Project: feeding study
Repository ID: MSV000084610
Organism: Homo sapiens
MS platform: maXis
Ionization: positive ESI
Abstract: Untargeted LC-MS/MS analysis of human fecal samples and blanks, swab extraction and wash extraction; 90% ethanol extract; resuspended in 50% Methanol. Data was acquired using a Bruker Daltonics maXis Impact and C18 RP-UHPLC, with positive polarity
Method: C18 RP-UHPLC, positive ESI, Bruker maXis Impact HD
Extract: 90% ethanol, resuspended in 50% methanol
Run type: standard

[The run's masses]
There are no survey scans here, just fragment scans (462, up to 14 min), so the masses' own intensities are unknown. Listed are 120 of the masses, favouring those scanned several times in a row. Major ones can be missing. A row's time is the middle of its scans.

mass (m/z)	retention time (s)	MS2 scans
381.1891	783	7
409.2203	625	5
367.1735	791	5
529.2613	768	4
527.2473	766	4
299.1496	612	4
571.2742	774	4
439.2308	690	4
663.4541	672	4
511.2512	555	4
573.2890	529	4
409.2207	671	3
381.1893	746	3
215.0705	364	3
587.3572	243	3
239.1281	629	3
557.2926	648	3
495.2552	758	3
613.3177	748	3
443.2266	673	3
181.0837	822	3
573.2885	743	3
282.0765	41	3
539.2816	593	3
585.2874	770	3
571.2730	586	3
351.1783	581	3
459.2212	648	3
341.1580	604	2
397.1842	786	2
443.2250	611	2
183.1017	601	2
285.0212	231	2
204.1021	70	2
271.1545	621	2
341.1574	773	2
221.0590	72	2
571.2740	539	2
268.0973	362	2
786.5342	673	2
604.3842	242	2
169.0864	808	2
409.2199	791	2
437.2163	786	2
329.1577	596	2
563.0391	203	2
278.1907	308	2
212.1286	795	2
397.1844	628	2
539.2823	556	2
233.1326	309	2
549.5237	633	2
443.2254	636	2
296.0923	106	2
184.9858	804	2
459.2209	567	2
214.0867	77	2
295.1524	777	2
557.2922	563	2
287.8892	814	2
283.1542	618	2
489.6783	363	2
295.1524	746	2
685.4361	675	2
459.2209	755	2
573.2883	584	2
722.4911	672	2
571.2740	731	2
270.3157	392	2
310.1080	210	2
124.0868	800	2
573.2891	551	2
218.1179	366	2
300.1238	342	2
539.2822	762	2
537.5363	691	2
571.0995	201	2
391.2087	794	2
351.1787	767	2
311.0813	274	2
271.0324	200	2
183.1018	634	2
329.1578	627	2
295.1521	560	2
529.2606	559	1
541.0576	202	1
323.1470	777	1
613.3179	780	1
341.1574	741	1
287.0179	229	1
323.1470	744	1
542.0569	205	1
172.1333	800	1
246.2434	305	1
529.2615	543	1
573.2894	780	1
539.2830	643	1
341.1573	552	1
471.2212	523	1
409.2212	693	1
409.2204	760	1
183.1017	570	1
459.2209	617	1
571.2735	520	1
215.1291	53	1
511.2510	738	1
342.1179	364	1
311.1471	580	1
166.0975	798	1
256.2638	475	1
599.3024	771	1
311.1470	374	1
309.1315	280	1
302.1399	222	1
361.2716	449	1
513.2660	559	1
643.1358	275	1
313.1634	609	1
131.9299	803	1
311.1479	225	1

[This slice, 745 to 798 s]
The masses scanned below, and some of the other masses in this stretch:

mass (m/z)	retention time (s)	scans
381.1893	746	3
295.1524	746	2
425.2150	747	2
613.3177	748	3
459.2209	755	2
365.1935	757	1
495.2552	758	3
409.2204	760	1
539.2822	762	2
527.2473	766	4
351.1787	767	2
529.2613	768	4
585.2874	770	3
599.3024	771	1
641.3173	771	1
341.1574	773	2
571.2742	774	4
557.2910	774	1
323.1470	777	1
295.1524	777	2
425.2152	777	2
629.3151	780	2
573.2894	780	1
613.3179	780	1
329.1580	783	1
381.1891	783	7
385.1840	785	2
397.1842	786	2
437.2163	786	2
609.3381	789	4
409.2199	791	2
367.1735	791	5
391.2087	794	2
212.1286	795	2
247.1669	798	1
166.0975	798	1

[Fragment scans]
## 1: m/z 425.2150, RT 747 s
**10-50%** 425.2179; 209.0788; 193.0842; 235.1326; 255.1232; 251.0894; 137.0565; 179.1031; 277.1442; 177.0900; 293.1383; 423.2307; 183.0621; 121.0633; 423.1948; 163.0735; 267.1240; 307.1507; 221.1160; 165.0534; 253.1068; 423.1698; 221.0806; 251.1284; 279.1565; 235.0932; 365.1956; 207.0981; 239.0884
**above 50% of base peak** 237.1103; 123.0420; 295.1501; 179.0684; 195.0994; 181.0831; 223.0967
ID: Likely formula C20H34O8 ([M+Na]+, ion C20H34NaO8+). Confidence 0.90.
Assigned peaks:
  163.0735 C8H12NaO2+
  207.0981 C10H16NaO3+
  223.0967 C12H15O4+
  235.0932 C11H16NaO4+
  239.0884 C10H16NaO5+
  251.0894 C11H16NaO5+
  251.1284 C14H19O4+
  279.1565 C14H24NaO4+
  293.1383 C14H22NaO5+
  307.1507 C15H24NaO5+
  425.2179 C20H34NaO8+ precursor

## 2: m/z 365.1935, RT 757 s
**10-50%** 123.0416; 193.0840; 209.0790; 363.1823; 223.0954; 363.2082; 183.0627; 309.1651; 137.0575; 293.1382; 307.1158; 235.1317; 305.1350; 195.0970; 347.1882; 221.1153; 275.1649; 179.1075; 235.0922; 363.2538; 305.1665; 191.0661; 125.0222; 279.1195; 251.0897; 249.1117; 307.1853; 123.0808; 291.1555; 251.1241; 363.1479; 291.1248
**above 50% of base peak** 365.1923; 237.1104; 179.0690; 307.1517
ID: Tentative composition C18H30NaO6+. This spectrum alone may not be enough to confirm it. Confidence 0.61.
Assigned peaks:
  191.0661 C9H12NaO3+
  235.0922 C11H16NaO4+
  249.1117 C12H18NaO4+
  251.0897 C11H16NaO5+
  251.1241 C12H20NaO4+
  275.1649 C17H23O3+
  279.1195 C13H20NaO5+
  291.1555 C15H24NaO4+
  305.1350 C15H22NaO5+
  307.1158 C14H20NaO6+
  307.1853 C16H28NaO4+
  309.1651 C15H26NaO5+
  365.1923 C18H30NaO6+ precursor

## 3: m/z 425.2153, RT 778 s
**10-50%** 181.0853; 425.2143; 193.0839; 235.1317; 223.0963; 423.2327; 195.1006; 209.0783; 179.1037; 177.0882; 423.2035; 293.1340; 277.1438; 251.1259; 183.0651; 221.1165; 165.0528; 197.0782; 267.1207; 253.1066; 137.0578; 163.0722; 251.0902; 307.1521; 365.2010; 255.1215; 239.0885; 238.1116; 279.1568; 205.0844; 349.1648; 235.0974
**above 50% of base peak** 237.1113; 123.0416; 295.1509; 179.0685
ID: Likely formula C20H34O8 ([M+Na]+, ion C20H34NaO8+). Confidence 0.90.
Assigned peaks:
  163.0722 C8H12NaO2+
  165.0528 C7H10NaO3+
  239.0885 C10H16NaO5+
  251.0902 C11H16NaO5+
  277.1438 C14H22NaO4+
  279.1568 C14H24NaO4+
  293.1340 C14H22NaO5+
  425.2143 C20H34NaO8+ precursor

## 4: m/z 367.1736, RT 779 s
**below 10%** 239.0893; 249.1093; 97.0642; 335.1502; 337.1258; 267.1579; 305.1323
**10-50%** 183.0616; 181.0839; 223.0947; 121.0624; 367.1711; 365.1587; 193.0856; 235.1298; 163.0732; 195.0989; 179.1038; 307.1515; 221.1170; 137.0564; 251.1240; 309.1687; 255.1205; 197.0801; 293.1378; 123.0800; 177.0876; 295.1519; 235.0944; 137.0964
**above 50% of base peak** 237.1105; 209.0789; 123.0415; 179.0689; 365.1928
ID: Tentative composition C17H28NaO7+. This spectrum alone may not be enough to confirm it. Confidence 0.70.
Assigned peaks:
  97.0642 C6H9O+
  163.0732 C8H12NaO2+
  235.0944 C11H16NaO4+
  249.1093 C12H18NaO4+
  251.1240 C12H20NaO4+
  307.1515 C15H24NaO5+
  337.1258 C15H22NaO7+
  367.1711 C17H28NaO7+ precursor

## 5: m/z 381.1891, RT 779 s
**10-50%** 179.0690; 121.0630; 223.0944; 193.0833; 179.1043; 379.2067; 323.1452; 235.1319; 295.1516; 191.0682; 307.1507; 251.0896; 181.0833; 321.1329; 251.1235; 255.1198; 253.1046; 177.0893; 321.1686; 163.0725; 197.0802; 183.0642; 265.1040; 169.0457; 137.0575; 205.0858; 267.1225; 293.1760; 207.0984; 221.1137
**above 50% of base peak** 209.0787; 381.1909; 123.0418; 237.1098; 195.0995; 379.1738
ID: Likely formula C18H30O7 ([M+Na]+, ion C18H30NaO7+). A better scan would help confirm this. Confidence 0.90.
Assigned peaks:
  163.0725 C8H12NaO2+
  169.0457 C6H10NaO4+
  191.0682 C9H12NaO3+
  205.0858 C12H13O3+
  207.0984 C10H16NaO3+
  221.1137 C11H18NaO3+
  251.0896 C11H16NaO5+
  251.1235 C12H20NaO4+
  265.1040 C12H18NaO5+
  293.1760 C17H25O4+
  307.1507 C15H24NaO5+
  321.1329 C15H22NaO6+
  323.1452 C15H24NaO6+
  381.1909 C18H30NaO7+ precursor

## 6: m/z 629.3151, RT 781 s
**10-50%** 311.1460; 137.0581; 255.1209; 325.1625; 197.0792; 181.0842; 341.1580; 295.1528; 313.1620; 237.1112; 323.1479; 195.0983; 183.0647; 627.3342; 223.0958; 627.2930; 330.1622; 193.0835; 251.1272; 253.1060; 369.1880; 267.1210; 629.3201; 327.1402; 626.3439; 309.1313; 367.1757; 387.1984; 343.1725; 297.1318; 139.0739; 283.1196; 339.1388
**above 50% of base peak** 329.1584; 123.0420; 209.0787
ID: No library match. Ranked ion formulas (unconfirmed): C29H50NaO13+, score 0.11.

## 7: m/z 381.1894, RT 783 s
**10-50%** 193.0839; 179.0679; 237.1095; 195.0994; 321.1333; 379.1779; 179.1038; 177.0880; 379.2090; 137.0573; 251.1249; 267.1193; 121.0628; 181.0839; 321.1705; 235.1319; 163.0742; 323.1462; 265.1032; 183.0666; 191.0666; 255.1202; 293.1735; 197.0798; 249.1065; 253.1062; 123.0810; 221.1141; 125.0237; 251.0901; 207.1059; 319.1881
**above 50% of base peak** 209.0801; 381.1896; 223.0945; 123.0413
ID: Likely formula C18H30O7 ([M+Na]+, ion C18H30NaO7+). A better scan would help confirm this. Confidence 0.90.
Assigned peaks:
  125.0237 C6H5O3+
  191.0666 C9H12NaO3+
  221.1141 C11H18NaO3+
  251.0901 C11H16NaO5+
  251.1249 C12H20NaO4+
  265.1032 C12H18NaO5+
  319.1881 C17H28NaO4+
  321.1333 C15H22NaO6+
  381.1896 C18H30NaO7+ precursor

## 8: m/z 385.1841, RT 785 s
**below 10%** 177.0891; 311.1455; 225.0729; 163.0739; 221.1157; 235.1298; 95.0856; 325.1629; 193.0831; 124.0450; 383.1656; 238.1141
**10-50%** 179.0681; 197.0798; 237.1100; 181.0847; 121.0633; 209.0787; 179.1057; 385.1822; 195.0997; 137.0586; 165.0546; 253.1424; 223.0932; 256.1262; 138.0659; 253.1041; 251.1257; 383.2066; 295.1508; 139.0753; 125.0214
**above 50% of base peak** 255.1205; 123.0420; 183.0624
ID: Tentative composition C17H30NaO8+. Confidence 0.60.
Assigned peaks:
  95.0856 C7H11+
  125.0214 C4H6NaO3+
  139.0753 C8H11O2+
  165.0546 C9H9O3+
  221.1157 C11H18NaO3+
  223.0932 C10H16NaO4+
  225.0729 C9H14NaO5+
  253.1041 C11H18NaO5+
  311.1455 C14H24NaO6+
  325.1629 C15H26NaO6+
  385.1822 C17H30NaO8+ precursor

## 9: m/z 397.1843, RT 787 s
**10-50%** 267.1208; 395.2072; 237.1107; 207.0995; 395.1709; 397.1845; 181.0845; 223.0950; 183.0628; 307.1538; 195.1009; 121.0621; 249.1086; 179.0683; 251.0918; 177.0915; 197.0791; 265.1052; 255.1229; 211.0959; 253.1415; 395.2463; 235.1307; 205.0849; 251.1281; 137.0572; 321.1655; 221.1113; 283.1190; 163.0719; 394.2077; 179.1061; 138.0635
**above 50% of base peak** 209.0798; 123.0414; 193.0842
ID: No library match. No confident formula. Neutral losses: C6H10O4 to 251.1281.

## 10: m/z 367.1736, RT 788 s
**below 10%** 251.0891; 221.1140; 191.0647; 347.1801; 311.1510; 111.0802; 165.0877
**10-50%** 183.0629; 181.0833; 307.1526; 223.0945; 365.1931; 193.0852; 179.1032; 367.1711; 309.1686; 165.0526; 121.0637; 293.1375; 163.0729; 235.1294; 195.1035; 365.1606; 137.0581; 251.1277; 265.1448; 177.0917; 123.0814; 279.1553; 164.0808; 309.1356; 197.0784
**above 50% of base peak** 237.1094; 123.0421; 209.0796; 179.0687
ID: Tentative composition C17H28NaO7+. This spectrum alone may not be enough to confirm it. Confidence 0.70.
Assigned peaks:
  111.0802 C7H11O+
  163.0729 C8H12NaO2+
  165.0526 C7H10NaO3+
  165.0877 C8H14NaO2+
  221.1140 C11H18NaO3+
  251.0891 C11H16NaO5+
  265.1448 C15H21O4+
  279.1553 C14H24NaO4+
  307.1526 C15H24NaO5+
  311.1510 C16H23O6+
  367.1711 C17H28NaO7+ precursor

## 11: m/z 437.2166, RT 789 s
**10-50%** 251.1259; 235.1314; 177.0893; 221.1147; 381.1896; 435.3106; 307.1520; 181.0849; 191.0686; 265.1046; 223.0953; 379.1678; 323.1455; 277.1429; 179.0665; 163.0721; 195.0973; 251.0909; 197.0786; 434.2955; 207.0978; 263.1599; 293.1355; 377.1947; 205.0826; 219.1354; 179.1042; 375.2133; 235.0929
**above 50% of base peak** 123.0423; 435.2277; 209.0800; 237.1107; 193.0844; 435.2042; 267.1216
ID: Tentative composition C21H34NaO8+. Another ion of the same compound would help confirm this. Confidence 0.76.
Assigned peaks:
  163.0721 C8H12NaO2+
  205.0826 C10H14NaO3+
  207.0978 C10H16NaO3+
  219.1354 C12H20NaO2+
  221.1147 C11H18NaO3+
  235.0929 C11H16NaO4+
  263.1599 C14H24NaO3+
  375.2133 C20H32NaO5+

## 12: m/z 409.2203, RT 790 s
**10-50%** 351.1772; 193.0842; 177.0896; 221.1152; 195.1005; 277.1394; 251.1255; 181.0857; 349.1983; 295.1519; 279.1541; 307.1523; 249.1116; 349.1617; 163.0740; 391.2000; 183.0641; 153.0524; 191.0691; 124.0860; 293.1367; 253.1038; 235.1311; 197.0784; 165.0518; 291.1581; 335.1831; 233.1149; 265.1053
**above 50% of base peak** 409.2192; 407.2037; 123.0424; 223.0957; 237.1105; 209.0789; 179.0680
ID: Tentative composition C20H34NaO7+. Confidence 0.51.
Assigned peaks:
  153.0524 C6H10NaO3+
  165.0518 C7H10NaO3+
  233.1149 C12H18NaO3+
  249.1116 C12H18NaO4+
  253.1038 C11H18NaO5+
  265.1053 C12H18NaO5+
  277.1394 C14H22NaO4+
  279.1541 C14H24NaO4+
  293.1367 C14H22NaO5+
  349.1617 C17H26NaO6+
  349.1983 C18H30NaO5+
  409.2192 C20H34NaO7+ precursor

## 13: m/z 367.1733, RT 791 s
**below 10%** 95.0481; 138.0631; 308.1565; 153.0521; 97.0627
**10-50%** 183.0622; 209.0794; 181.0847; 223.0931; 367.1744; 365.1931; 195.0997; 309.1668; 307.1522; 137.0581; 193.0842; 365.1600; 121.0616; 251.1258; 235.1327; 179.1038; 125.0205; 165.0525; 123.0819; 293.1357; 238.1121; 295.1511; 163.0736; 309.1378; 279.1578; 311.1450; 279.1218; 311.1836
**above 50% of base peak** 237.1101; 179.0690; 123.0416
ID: Tentative composition C17H28NaO7+. This spectrum alone may not be enough to confirm it. Confidence 0.70.
Assigned peaks:
  97.0627 C4H10NaO+
  125.0205 C4H6NaO3+
  153.0521 C6H10NaO3+
  163.0736 C8H12NaO2+
  165.0525 C7H10NaO3+
  223.0931 C10H16NaO4+
  307.1522 C15H24NaO5+
  311.1450 C14H24NaO6+
  367.1744 C17H28NaO7+ precursor

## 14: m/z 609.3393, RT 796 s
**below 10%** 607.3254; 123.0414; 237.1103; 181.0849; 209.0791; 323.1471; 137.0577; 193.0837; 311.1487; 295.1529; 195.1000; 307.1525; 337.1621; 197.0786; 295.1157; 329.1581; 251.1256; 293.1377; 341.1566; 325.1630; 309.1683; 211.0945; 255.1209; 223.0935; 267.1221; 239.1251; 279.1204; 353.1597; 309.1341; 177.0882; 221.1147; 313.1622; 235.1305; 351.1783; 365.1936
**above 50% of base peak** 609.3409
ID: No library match. Ranked ion formulas (unconfirmed): C34H50NaO8+, score 0.11.

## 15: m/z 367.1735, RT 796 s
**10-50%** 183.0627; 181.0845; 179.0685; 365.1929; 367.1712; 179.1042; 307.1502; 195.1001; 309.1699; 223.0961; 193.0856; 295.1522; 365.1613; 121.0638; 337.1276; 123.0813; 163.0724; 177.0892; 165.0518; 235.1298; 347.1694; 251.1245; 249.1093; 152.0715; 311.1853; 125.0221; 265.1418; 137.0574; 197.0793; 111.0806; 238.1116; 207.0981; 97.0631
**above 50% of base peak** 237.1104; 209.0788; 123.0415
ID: Tentative composition C17H28NaO7+. This spectrum alone may not be enough to confirm it. Confidence 0.70.
Assigned peaks:
  111.0806 C7H11O+
  163.0724 C8H12NaO2+
  165.0518 C7H10NaO3+
  207.0981 C10H16NaO3+
  249.1093 C12H18NaO4+
  251.1245 C12H20NaO4+
  307.1502 C15H24NaO5+
  337.1276 C15H22NaO7+
  367.1712 C17H28NaO7+ precursor

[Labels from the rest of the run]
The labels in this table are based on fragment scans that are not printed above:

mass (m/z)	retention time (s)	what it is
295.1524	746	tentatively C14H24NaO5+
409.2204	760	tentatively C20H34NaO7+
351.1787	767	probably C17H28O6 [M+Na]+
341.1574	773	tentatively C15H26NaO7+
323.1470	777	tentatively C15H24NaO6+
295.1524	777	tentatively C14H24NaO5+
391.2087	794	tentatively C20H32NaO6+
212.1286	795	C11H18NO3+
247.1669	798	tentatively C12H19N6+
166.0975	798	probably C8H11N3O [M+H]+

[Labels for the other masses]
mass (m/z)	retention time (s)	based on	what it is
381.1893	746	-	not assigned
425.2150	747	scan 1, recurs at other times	probably C20H34O8 [M+Na]+ (perhaps background, or a peak's tail)
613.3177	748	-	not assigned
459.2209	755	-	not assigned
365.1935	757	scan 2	tentatively C18H30NaO6+
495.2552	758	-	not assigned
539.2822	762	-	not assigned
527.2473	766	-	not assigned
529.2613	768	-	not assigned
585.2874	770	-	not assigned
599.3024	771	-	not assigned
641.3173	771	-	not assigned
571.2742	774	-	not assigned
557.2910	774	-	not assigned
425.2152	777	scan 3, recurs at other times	probably C20H34O8 [M+Na]+ (perhaps background, or a peak's tail)
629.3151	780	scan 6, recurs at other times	not assigned (perhaps background, or a peak's tail)
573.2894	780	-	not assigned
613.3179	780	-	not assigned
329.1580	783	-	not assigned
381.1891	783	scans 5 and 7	probably C18H30O7 [M+Na]+
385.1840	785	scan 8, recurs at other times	tentatively C17H30NaO8+ (perhaps background, or a peak's tail)
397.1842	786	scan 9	not assigned
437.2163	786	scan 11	tentatively C21H34NaO8+
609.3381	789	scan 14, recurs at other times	not assigned (perhaps background, or a peak's tail)
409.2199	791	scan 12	tentatively C20H34NaO7+
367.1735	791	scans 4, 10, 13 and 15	tentatively C17H28NaO7+